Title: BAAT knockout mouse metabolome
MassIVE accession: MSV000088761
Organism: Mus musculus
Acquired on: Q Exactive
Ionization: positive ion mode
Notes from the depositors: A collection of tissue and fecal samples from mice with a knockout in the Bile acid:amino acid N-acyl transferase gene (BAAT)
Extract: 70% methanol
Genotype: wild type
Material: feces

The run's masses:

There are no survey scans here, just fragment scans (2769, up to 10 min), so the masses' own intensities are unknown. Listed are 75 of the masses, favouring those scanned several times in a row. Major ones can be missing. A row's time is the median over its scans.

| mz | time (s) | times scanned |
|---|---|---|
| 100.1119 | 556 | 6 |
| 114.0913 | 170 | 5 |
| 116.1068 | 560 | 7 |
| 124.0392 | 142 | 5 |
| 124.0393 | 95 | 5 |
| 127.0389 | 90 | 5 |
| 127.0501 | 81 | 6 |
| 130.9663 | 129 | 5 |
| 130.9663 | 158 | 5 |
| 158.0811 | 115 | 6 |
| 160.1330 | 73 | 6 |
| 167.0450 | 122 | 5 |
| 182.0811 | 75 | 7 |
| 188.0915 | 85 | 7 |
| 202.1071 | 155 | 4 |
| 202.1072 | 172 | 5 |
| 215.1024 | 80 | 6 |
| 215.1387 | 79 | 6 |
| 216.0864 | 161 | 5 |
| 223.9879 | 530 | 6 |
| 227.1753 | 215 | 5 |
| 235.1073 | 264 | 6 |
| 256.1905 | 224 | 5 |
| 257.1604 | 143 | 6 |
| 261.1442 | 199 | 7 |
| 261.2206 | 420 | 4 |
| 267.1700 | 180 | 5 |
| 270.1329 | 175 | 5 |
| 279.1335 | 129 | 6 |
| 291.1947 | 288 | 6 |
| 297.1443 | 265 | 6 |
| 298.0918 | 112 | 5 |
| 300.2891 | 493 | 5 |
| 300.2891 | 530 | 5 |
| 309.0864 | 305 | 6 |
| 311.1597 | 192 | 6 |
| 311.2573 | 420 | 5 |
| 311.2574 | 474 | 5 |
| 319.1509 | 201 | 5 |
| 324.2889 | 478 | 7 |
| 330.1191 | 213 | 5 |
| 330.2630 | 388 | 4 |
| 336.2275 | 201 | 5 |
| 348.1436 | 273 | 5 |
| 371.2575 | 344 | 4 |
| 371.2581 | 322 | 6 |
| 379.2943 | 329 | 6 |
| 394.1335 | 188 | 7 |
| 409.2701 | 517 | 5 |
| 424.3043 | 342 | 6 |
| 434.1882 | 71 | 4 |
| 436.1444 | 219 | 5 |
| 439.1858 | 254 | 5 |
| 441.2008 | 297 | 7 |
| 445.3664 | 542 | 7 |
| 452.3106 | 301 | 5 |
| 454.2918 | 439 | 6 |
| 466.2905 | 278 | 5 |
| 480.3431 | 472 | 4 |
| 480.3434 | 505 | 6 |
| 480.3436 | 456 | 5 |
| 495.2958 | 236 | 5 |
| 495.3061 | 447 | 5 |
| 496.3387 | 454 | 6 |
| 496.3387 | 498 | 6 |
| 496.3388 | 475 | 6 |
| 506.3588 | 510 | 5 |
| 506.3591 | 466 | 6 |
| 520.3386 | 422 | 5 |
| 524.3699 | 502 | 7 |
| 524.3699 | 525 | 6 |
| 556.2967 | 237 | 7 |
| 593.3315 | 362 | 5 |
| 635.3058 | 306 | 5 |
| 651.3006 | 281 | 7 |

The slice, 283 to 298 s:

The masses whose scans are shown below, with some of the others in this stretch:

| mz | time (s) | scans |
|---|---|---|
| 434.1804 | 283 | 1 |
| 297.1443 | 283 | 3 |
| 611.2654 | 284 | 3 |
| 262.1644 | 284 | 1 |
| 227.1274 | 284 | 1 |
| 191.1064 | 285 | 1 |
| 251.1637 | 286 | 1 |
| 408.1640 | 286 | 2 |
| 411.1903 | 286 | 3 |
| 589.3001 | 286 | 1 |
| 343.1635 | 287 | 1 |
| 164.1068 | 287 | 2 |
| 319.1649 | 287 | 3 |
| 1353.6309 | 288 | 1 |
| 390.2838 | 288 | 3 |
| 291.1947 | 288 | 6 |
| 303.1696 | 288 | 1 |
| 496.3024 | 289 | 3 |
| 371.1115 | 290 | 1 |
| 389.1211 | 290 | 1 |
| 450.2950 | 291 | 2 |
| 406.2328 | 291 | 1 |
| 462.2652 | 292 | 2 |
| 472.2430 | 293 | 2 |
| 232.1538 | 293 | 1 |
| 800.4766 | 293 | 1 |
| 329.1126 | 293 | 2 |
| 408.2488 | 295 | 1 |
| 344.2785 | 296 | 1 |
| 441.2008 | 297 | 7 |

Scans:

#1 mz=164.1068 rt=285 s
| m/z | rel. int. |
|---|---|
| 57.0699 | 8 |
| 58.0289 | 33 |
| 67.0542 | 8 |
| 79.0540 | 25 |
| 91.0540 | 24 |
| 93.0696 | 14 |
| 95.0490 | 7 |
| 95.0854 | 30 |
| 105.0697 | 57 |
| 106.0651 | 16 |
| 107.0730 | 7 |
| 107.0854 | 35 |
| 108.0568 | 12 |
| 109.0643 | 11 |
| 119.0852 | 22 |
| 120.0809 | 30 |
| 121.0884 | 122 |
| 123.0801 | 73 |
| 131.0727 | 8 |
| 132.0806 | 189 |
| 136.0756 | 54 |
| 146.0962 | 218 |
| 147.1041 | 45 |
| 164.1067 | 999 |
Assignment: Ion formula C10H14NO+; adduct and structure open.
Annotated peaks: 58.0289 C2H4NO+ loss of C8H10; 79.0540 C6H7+ loss of C4H7NO; 91.0540 C7H7+ loss of C3H7NO; 93.0696 C7H9+ loss of C3H5NO; 95.0854 C7H11+ loss of C3H3NO; 105.0697 C8H9+ loss of C2H5NO; 106.0651 C7H8N+ loss of C3H6O; 107.0854 C8H11+ loss of C2H3NO; 109.0643 C7H9O+ loss of C3H5N; 119.0852 C9H11+ loss of CH3NO; 120.0809 C8H10N+ loss of C2H4O; 121.0884 C8H11N+•; 123.0801 C8H11O+ loss of C2H3N; 132.0806 C9H10N+ loss of CH4O; 136.0756 C8H10NO+ loss of C2H4; 146.0962 C10H12N+ loss of H2O; 147.1041 C10H13N+•; 164.1067 C10H14NO+ (precursor)

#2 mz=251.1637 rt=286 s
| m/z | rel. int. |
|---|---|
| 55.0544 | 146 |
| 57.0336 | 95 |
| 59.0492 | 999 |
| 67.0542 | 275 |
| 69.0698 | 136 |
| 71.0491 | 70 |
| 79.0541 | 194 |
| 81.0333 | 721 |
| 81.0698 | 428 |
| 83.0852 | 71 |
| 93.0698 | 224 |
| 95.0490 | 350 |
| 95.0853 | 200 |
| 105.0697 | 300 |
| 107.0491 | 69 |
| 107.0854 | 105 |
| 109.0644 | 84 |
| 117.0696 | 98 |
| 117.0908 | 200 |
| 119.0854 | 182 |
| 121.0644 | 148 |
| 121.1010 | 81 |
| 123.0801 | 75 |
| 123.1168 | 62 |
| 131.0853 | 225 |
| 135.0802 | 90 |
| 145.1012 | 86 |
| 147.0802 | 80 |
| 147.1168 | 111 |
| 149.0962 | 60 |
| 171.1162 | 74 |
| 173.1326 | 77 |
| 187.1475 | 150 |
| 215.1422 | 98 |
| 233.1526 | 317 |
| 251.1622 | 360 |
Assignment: Ion formula C15H23O3+; adduct and structure open.
Annotated peaks: 55.0544 C4H7+ loss of C11H16O3; 57.0336 C3H5O+ loss of C12H18O2; 59.0492 C3H7O+ loss of C12H16O2; 67.0542 C5H7+ loss of C10H16O3; 69.0698 C5H9+ loss of C10H14O3; 71.0491 C4H7O+ loss of C11H16O2; 79.0541 C6H7+ loss of C9H16O3; 81.0333 C5H5O+ loss of C10H18O2; 81.0698 C6H9+ loss of C9H14O3; 83.0852 C6H11+ loss of C9H12O3; 93.0698 C7H9+ loss of C8H14O3; 95.0490 C6H7O+ loss of C9H16O2; 95.0853 C7H11+ loss of C8H12O3; 105.0697 C8H9+ loss of C7H14O3; 107.0491 C7H7O+ loss of C8H16O2; 107.0854 C8H11+ loss of C7H12O3; 109.0644 C7H9O+ loss of C8H14O2; 117.0696 C9H9+ loss of C6H14O3; 117.0908 C6H13O2+ loss of C9H10O; 119.0854 C9H11+ loss of C6H12O3; 121.0644 C8H9O+ loss of C7H14O2; 121.1010 C9H13+ loss of C6H10O3; 123.0801 C8H11O+ loss of C7H12O2; 123.1168 C9H15+ loss of C6H8O3; 131.0853 C10H11+ loss of C5H12O3; 135.0802 C9H11O+ loss of C6H12O2; 145.1012 C11H13+ loss of C4H10O3; 147.0802 C10H11O+ loss of C5H12O2; 147.1168 C11H15+ loss of C4H8O3; 149.0962 C10H13O+ loss of C5H10O2; 171.1162 C13H15+; 173.1326 C13H17+ loss of C2H6O3; 187.1475 C14H19+ loss of CH2O2 + H2O; 215.1422 C15H19O+ loss of 2 H2O; 233.1526 C15H21O2+ loss of H2O; 251.1622 C15H23O3+ (precursor)
Candidates for C15H22O3 [M+H]+, with the chance of each: 11-(furan-2-yl)undec-9-enoic acid, O=C(O)CCCCCCCC=CCc1ccco1 18%; not listed 82%

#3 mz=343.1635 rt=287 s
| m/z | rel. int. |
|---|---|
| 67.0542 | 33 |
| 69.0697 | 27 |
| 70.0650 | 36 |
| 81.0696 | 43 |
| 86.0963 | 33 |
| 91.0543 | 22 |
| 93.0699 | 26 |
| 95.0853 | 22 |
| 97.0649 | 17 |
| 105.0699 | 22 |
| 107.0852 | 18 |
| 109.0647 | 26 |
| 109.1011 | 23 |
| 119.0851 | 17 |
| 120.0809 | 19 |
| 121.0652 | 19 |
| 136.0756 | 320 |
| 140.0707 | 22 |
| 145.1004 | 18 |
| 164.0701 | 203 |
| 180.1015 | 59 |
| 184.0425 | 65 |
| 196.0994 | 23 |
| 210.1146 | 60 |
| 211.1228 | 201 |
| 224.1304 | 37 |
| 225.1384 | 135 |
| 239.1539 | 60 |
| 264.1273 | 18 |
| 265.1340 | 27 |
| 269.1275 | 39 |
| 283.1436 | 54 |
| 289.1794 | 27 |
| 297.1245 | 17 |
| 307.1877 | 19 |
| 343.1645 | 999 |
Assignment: Ion formula C19H23N2O4+; adduct and structure open. Possibly formed in the source.
Annotated peaks: 67.0542 C5H7+; 69.0697 C5H9+; 70.0650 C4H8N+; 81.0696 C6H9+; 86.0963 C5H12N+; 91.0543 C7H7+; 93.0699 C7H9+; 95.0853 C7H11+; 97.0649 C6H9O+; 105.0699 C8H9+; 107.0852 C8H11+; 109.0647 C7H9O+; 109.1011 C8H13+; 119.0851 C9H11+; 120.0809 C8H10N+; 121.0652 C8H9O+; 136.0756 C8H10NO+; 140.0707 C7H10NO2+; 145.1004 C11H13+ loss of C8H10N2O4; 164.0701 C9H10NO2+ loss of C10H13NO2; 180.1015 C10H14NO2+ loss of C9H9NO2; 210.1146 C14H14N2+•; 211.1228 C14H15N2+ loss of C5H8O4; 224.1304 C15H16N2+•; 225.1384 C15H17N2+ loss of C4H6O4; 239.1539 C16H19N2+ loss of C3H4O4; 265.1340 C17H17N2O+ loss of C2H6O3; 269.1275 C16H17N2O2+ loss of C3H6O2; 283.1436 C17H19N2O2+ loss of C2H4O2; 343.1645 C19H23N2O4+ (precursor)

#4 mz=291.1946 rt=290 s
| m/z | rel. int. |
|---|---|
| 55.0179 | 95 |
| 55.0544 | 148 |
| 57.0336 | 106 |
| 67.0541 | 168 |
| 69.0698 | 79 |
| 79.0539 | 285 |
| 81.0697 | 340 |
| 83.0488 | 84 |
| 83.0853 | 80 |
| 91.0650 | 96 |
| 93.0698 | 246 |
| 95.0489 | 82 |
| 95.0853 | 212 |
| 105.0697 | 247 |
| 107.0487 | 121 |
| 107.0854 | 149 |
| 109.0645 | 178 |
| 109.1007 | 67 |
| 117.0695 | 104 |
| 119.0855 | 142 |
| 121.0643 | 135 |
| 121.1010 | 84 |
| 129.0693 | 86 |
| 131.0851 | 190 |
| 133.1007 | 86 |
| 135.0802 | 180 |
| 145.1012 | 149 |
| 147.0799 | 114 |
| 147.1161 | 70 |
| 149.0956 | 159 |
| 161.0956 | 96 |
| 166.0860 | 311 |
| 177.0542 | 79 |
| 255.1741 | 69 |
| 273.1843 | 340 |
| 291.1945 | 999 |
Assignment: Ion formula C18H27O3+; adduct and structure open.
Annotated peaks: 55.0179 C3H3O+; 55.0544 C4H7+; 57.0336 C3H5O+; 67.0541 C5H7+; 69.0698 C5H9+; 79.0539 C6H7+; 81.0697 C6H9+; 83.0488 C5H7O+; 83.0853 C6H11+; 93.0698 C7H9+ loss of C11H18O3; 95.0489 C6H7O+ loss of C12H20O2; 95.0853 C7H11+ loss of C11H16O3; 105.0697 C8H9+ loss of C10H18O3; 107.0487 C7H7O+ loss of C11H20O2; 107.0854 C8H11+ loss of C10H16O3; 109.0645 C7H9O+ loss of C11H18O2; 109.1007 C8H13+ loss of C10H14O3; 117.0695 C9H9+ loss of C9H18O3; 119.0855 C9H11+ loss of C9H16O3; 121.0643 C8H9O+ loss of C10H18O2; 121.1010 C9H13+ loss of C9H14O3; 129.0693 C10H9+ loss of C8H18O3; 131.0851 C10H11+ loss of C8H16O3; 133.1007 C10H13+ loss of C8H14O3; 135.0802 C9H11O+ loss of C9H16O2; 145.1012 C11H13+ loss of C7H14O3; 147.0799 C10H11O+ loss of C8H16O2; 147.1161 C11H15+ loss of C7H12O3; 149.0956 C10H13O+ loss of C8H14O2; 161.0956 C11H13O+ loss of C7H14O2; 177.0542 C10H9O3+ loss of C8H18; 255.1741 C18H23O+ loss of 2 H2O; 273.1843 C18H25O2+ loss of H2O; 291.1945 C18H27O3+ (precursor)

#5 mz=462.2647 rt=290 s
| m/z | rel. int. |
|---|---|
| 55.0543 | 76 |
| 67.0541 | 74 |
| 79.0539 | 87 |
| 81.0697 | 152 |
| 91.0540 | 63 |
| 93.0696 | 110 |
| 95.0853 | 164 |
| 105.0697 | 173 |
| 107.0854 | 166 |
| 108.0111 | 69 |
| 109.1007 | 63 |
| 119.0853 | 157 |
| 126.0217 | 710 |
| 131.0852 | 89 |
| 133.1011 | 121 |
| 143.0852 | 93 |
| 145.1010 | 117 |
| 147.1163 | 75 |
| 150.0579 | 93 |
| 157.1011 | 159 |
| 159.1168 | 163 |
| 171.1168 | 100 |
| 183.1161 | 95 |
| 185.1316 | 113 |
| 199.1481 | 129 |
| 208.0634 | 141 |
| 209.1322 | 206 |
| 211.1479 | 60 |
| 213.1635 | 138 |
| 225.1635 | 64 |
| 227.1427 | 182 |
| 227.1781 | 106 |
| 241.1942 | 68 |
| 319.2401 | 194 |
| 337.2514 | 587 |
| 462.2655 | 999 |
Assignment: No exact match. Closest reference: (((7a,12b)-7,12-dihydroxy-24-oxocholan-24-yl)amino)ethanesulfonic acid, CC(CCC(=O)NCCS(=O)(=O)O)C1CCC2C3C(O)CC4CCCCC4(C)C3CC(O)C12C ([M+H-2H2O]+ 464.2829), shifted by -2.0157 (-H2). Ion formula C26H40NO4S+. Treat the relationship as a lead only.
Annotated peaks: 55.0543 C4H7+; 67.0541 C5H7+; 79.0539 C6H7+; 81.0697 C6H9+; 91.0540 C7H7+; 93.0696 C7H9+; 95.0853 C7H11+; 105.0697 C8H9+; 107.0854 C8H11+; 108.0111 C2H6NO2S+; 109.1007 C8H13+; 119.0853 C9H11+; 126.0217 C2H8NO3S+; 131.0852 C10H11+; 133.1011 C10H13+; 143.0852 C11H11+; 145.1010 C11H13+; 147.1163 C11H15+; 157.1011 C12H13+; 159.1168 C12H15+; 171.1168 C13H15+; 183.1161 C14H15+; 185.1316 C14H17+; 199.1481 C15H19+; 208.0634 C7H14NO4S+; 209.1322 C16H17+; 211.1479 C16H19+; 213.1635 C16H21+; 225.1635 C17H21+; 227.1427 C16H19O+; 227.1781 C17H23+; 319.2401 C24H31+; 337.2514 C24H33O+ loss of C2H7NO3S; 462.2655 C26H40NO4S+ (precursor)

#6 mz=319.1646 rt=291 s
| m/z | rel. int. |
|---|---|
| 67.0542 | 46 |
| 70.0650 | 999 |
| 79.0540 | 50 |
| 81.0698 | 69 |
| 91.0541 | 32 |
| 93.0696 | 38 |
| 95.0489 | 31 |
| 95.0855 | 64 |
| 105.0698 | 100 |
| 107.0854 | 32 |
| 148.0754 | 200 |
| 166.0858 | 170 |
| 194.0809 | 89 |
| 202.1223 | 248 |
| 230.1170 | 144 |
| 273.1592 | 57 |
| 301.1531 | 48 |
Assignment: Ion C17H23N2O4+, likely [M+H]+ of C17H22N2O4; structure open. Likely class: Carboxylic acids and derivatives.
Annotated peaks: 67.0542 C5H7+; 70.0650 C4H8N+; 79.0540 C6H7+; 81.0698 C6H9+; 95.0855 C7H11+; 105.0698 C8H9+; 148.0754 C9H10NO+ loss of C8H13NO3; 166.0858 C9H12NO2+ loss of C8H11NO2; 194.0809 C10H12NO3+ loss of C7H11NO; 202.1223 C13H16NO+ loss of C4H7NO3; 230.1170 C14H16NO2+ loss of C3H7NO2; 273.1592 C16H21N2O2+ loss of CH2O2; 301.1531 C17H21N2O3+ loss of H2O

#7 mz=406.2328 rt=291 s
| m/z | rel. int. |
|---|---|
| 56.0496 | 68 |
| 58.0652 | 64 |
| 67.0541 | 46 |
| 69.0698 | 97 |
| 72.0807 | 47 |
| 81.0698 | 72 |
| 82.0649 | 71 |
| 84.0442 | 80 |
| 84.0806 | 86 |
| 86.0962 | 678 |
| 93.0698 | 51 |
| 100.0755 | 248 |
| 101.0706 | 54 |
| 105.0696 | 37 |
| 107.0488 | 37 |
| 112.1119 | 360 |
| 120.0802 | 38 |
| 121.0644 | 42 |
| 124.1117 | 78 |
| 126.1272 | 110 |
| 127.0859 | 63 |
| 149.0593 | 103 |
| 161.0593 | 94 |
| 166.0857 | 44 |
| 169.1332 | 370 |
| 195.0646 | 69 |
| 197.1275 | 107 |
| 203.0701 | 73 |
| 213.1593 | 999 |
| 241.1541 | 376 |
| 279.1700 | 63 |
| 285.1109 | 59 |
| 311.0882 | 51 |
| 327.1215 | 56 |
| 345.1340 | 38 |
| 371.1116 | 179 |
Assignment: Ion C21H32N3O5+, likely [M+H]+ of C21H31N3O5; structure open.
Annotated peaks: 56.0496 C3H6N+; 58.0652 C3H8N+; 67.0541 C5H7+; 69.0698 C5H9+; 72.0807 C4H10N+; 81.0698 C6H9+; 82.0649 C5H8N+; 84.0442 C4H6NO+; 84.0806 C5H10N+; 86.0962 C5H12N+; 93.0698 C7H9+; 100.0755 C5H10NO+; 101.0706 C4H9N2O+; 112.1119 C7H14N+; 121.0644 C8H9O+; 124.1117 C8H14N+; 126.1272 C8H16N+; 127.0859 C6H11N2O+; 149.0593 C9H9O2+; 161.0593 C10H9O2+; 166.0857 C9H12NO2+; 169.1332 C9H17N2O+; 195.0646 C10H11O4+; 197.1275 C10H17N2O2+; 203.0701 C12H11O3+; 213.1593 C11H21N2O2+ loss of C10H11NO3; 241.1541 C12H21N2O3+ loss of C9H11NO2; 279.1700 C15H23N2O3+ loss of C6H9NO2

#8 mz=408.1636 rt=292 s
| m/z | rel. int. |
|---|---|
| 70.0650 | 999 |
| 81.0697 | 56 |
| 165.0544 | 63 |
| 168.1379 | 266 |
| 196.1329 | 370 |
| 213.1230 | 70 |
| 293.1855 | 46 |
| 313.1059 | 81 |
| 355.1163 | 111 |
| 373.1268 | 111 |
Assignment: Ion formula C20H26NO8+; adduct and structure open.
Annotated peaks: 81.0697 C6H9+; 165.0544 C9H9O3+; 168.1379 C10H18NO+; 196.1329 C11H18NO2+; 313.1059 C18H17O5+; 355.1163 C20H19O6+ loss of 2 H2O + NH3; 373.1268 C20H21O7+ loss of H2O + NH3

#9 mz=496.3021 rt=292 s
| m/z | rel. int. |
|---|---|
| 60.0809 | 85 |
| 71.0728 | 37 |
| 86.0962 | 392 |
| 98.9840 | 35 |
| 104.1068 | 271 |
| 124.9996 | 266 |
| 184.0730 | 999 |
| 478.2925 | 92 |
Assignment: [M+H]+ of PC 15:0, C23H46NO8P.
Annotated peaks: 60.0809 C3H10N+; 86.0962 C5H12N+; 104.1068 C5H14NO+; 124.9996 C2H6O4P+; 184.0730 C5H15NO4P+; 478.2925 C23H45NO7P+ loss of H2O

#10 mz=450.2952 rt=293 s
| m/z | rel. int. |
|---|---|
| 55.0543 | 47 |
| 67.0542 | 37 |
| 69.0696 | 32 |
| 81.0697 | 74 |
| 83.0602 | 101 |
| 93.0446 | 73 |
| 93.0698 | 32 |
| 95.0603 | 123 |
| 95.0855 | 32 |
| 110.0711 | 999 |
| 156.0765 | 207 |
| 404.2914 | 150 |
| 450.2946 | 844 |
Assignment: Ion C24H40N3O5+, likely [M+H]+ of C24H39N3O5; structure open. Likely class: Carboxylic acids and derivatives.
Annotated peaks: 55.0543 C4H7+; 81.0697 C6H9+; 83.0602 C4H7N2+; 93.0446 C5H5N2+; 95.0603 C5H7N2+; 110.0711 C5H8N3+; 156.0765 C6H10N3O2+; 404.2914 C23H38N3O3+ loss of CH2O2; 450.2946 C24H40N3O5+ (precursor)

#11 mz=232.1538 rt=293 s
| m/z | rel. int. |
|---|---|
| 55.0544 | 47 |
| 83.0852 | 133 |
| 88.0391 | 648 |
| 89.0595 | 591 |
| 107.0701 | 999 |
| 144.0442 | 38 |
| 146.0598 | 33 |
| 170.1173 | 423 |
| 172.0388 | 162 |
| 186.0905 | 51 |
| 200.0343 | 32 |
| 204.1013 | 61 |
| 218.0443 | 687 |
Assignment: Ion formula C11H22NO4+; adduct and structure open.
Annotated peaks: 55.0544 C4H7+ loss of C7H15NO4; 83.0852 C6H11+ loss of C5H11NO4; 88.0391 C3H6NO2+ loss of C8H16O2; 89.0595 C4H9O2+ loss of C7H13NO2; 107.0701 C4H11O3+ loss of C7H11NO; 170.1173 C9H16NO2+ loss of C2H6O2

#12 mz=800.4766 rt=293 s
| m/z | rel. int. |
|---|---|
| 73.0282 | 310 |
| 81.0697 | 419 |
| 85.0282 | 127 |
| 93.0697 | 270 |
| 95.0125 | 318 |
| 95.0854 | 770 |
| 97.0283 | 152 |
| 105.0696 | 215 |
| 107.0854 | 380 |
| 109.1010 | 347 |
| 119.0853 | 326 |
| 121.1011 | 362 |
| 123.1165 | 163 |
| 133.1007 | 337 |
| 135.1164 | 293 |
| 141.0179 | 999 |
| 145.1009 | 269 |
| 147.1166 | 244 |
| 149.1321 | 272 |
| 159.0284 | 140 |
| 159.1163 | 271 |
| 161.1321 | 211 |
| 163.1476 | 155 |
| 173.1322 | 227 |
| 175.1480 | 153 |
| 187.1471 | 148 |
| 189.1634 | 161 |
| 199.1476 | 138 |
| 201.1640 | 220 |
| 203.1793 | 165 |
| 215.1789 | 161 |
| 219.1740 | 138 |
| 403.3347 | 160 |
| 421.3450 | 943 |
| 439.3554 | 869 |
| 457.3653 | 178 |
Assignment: Ion C41H70NO14+, likely [M+NH4]+ of C41H66O14; structure open.
Annotated peaks: 73.0282 C3H5O2+; 81.0697 C6H9+; 85.0282 C4H5O2+; 93.0697 C7H9+; 95.0125 C5H3O2+; 95.0854 C7H11+; 97.0283 C5H5O2+; 105.0696 C8H9+; 107.0854 C8H11+; 109.1010 C8H13+; 119.0853 C9H11+; 121.1011 C9H13+; 123.1165 C9H15+; 133.1007 C10H13+; 135.1164 C10H15+; 141.0179 C6H5O4+; 145.1009 C11H13+; 147.1166 C11H15+; 149.1321 C11H17+; 159.0284 C6H7O5+; 159.1163 C12H15+; 161.1321 C12H17+; 163.1476 C12H19+; 173.1322 C13H17+; 175.1480 C13H19+; 187.1471 C14H19+; 189.1634 C14H21+; 199.1476 C15H19+; 201.1640 C15H21+; 203.1793 C15H23+; 215.1789 C16H23+; 219.1740 C15H23O+; 403.3347 C30H43+; 421.3450 C30H45O+; 439.3554 C30H47O2+; 457.3653 C30H49O3+

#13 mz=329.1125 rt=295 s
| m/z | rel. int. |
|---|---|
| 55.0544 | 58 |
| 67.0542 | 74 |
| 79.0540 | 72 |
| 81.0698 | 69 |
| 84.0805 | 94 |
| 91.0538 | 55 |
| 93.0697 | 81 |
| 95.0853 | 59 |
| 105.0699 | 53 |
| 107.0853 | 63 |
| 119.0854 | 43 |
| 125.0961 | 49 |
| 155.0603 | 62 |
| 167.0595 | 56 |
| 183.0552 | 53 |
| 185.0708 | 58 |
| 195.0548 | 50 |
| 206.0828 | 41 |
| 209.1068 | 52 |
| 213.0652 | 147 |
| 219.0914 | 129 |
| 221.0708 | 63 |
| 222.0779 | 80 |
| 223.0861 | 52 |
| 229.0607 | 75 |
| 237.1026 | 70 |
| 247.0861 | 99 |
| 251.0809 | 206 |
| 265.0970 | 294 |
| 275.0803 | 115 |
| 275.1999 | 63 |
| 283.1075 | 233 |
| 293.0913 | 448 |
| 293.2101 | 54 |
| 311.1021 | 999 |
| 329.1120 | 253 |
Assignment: Ion C17H17N2O5+, likely [M+H]+ of C17H16N2O5; structure open.
Annotated peaks: 55.0544 C4H7+; 67.0542 C5H7+; 79.0540 C6H7+; 81.0698 C6H9+; 84.0805 C5H10N+; 91.0538 C7H7+; 93.0697 C7H9+; 95.0853 C7H11+; 105.0699 C8H9+; 107.0853 C8H11+; 119.0854 C9H11+; 155.0603 C10H7N2+ loss of C7H10O5; 167.0595 C11H7N2+ loss of C6H10O5; 183.0552 C11H7N2O+ loss of C6H10O4; 185.0708 C11H9N2O+ loss of C6H8O4; 195.0548 C12H7N2O+ loss of C5H10O4; 209.1068 C14H13N2+ loss of C3H4O5; 213.0652 C12H9N2O2+ loss of C5H8O3; 219.0914 C15H11N2+ loss of C2H6O5; 221.0708 C14H9N2O+ loss of C3H8O4; 223.0861 C14H11N2O+ loss of C3H6O4; 229.0607 C12H9N2O3+ loss of C5H8O2; 237.1026 C15H13N2O+ loss of C2H4O4; 247.0861 C16H11N2O+; 251.0809 C15H11N2O2+ loss of C2H6O3; 265.0970 C16H13N2O2+ loss of CH2O2 + H2O; 275.0803 C17H11N2O2+ loss of 3 H2O; 283.1075 C16H15N2O3+ loss of CH2O2; 293.0913 C17H13N2O3+ loss of 2 H2O; 311.1021 C17H15N2O4+ loss of H2O; 329.1120 C17H17N2O5+ (precursor)
Candidates for C17H16N2O5 [M+H]+, with the chance of each: O=C(O)c1cc2c([nH]c3ccccc32)c(C(=O)CCC(O)CO)n1 (in silico) 19%; O=C(O)CCCC(O)c1nc(C(=O)O)cc2c1[nH]c1ccccc12 (in silico) 3%; not listed 78%

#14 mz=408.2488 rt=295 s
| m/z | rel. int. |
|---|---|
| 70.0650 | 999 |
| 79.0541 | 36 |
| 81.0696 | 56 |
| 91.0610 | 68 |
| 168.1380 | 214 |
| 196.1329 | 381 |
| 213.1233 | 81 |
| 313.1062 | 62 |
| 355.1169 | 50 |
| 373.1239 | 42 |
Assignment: Ion C21H34N3O5+, likely [M+H]+ of C21H33N3O5; structure open.
Annotated peaks: 70.0650 C4H8N+; 81.0696 C6H9+; 168.1380 C10H18NO+; 196.1329 C11H18NO2+; 213.1233 C10H17N2O3+ loss of C11H17NO2
Candidates for C21H33N3O5 [M+H]+, with the chance of each: CC(C)CCC(=O)N1CCCC1C(=O)N1CCCC1C(=O)N1CCCC1C(=O)O (in silico) 20%; not listed 80%

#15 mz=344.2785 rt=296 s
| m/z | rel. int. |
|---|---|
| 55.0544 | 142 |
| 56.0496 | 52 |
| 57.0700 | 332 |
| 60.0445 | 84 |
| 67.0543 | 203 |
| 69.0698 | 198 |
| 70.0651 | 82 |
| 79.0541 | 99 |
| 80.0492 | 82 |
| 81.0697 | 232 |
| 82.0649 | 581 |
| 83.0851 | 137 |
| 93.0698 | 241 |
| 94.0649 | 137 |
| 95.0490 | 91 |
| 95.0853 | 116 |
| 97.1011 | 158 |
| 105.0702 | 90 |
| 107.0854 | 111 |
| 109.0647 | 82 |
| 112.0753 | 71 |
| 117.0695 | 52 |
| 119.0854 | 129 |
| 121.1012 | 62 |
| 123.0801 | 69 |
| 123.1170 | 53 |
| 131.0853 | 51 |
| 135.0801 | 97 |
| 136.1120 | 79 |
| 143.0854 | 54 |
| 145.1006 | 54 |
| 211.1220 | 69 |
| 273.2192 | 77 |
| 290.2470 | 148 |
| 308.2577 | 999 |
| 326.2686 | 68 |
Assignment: Ion formula C19H38NO4+; adduct and structure open.
Annotated peaks: 55.0544 C4H7+; 56.0496 C3H6N+; 57.0700 C4H9+; 60.0445 C2H6NO+; 67.0543 C5H7+; 69.0698 C5H9+; 70.0651 C4H8N+; 79.0541 C6H7+; 80.0492 C5H6N+; 81.0697 C6H9+; 82.0649 C5H8N+; 83.0851 C6H11+; 93.0698 C7H9+; 94.0649 C6H8N+; 95.0490 C6H7O+; 95.0853 C7H11+; 97.1011 C7H13+; 105.0702 C8H9+; 107.0854 C8H11+; 109.0647 C7H9O+; 112.0753 C6H10NO+; 117.0695 C9H9+; 119.0854 C9H11+; 121.1012 C9H13+; 123.0801 C8H11O+; 123.1170 C9H15+; 131.0853 C10H11+; 135.0801 C9H11O+; 136.1120 C9H14N+; 143.0854 C11H11+; 145.1006 C11H13+; 290.2470 C19H32NO+ loss of 3 H2O; 308.2577 C19H34NO2+ loss of 2 H2O; 326.2686 C19H36NO3+ loss of H2O

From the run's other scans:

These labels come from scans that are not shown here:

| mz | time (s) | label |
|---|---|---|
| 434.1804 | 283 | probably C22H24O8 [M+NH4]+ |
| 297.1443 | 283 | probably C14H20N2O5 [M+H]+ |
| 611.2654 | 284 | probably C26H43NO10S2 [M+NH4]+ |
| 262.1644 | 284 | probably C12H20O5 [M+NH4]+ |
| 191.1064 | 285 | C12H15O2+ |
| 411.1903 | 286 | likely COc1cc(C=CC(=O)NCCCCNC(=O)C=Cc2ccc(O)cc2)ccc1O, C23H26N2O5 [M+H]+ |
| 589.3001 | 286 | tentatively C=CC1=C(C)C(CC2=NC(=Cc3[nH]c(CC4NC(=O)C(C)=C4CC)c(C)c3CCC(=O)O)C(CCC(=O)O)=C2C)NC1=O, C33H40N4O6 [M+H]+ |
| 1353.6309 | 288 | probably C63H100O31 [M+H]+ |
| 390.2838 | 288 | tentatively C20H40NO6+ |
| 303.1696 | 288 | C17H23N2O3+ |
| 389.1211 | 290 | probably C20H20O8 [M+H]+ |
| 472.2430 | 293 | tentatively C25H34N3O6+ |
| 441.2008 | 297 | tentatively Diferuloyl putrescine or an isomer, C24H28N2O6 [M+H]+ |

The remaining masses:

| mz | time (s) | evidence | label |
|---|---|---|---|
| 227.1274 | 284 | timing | probably [M+H-H2O]+ of the molecule that gives 262.1644 (C12H20O5) |
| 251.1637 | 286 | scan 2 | C15H23O3+ |
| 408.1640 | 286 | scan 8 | C20H26NO8+ |
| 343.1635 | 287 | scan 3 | probably C19H23N2O4+ |
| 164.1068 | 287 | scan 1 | C10H14NO+ |
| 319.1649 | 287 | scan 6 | probably C17H22N2O4 [M+H]+ |
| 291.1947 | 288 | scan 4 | C18H27O3+ |
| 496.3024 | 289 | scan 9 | PC 15:0, C23H46NO8P [M+H]+ |
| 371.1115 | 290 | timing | probably [M+H-H2O]+ of the molecule that gives 389.1211 (C20H20O8) |
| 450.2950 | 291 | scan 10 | probably C24H39N3O5 [M+H]+ |
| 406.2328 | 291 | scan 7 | probably C21H31N3O5 [M+H]+ |
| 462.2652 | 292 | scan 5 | C26H40NO4S+ |
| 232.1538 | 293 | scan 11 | C11H22NO4+ |
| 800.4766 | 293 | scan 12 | probably C41H66O14 [M+NH4]+ |
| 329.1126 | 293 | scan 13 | probably C17H16N2O5 [M+H]+ |
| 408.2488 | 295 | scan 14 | probably C21H33N3O5 [M+H]+ |
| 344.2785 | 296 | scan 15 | C19H38NO4+ |

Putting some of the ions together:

- At 284 s, 2 masses probably come from one molecule, C12H20O5: 262.1644 [M+NH4]+ and 227.1274 [M+H-H2O]+.
- At 290 s, 2 masses probably come from one molecule, C20H20O8: 389.1211 [M+H]+ and 371.1115 [M+H-H2O]+.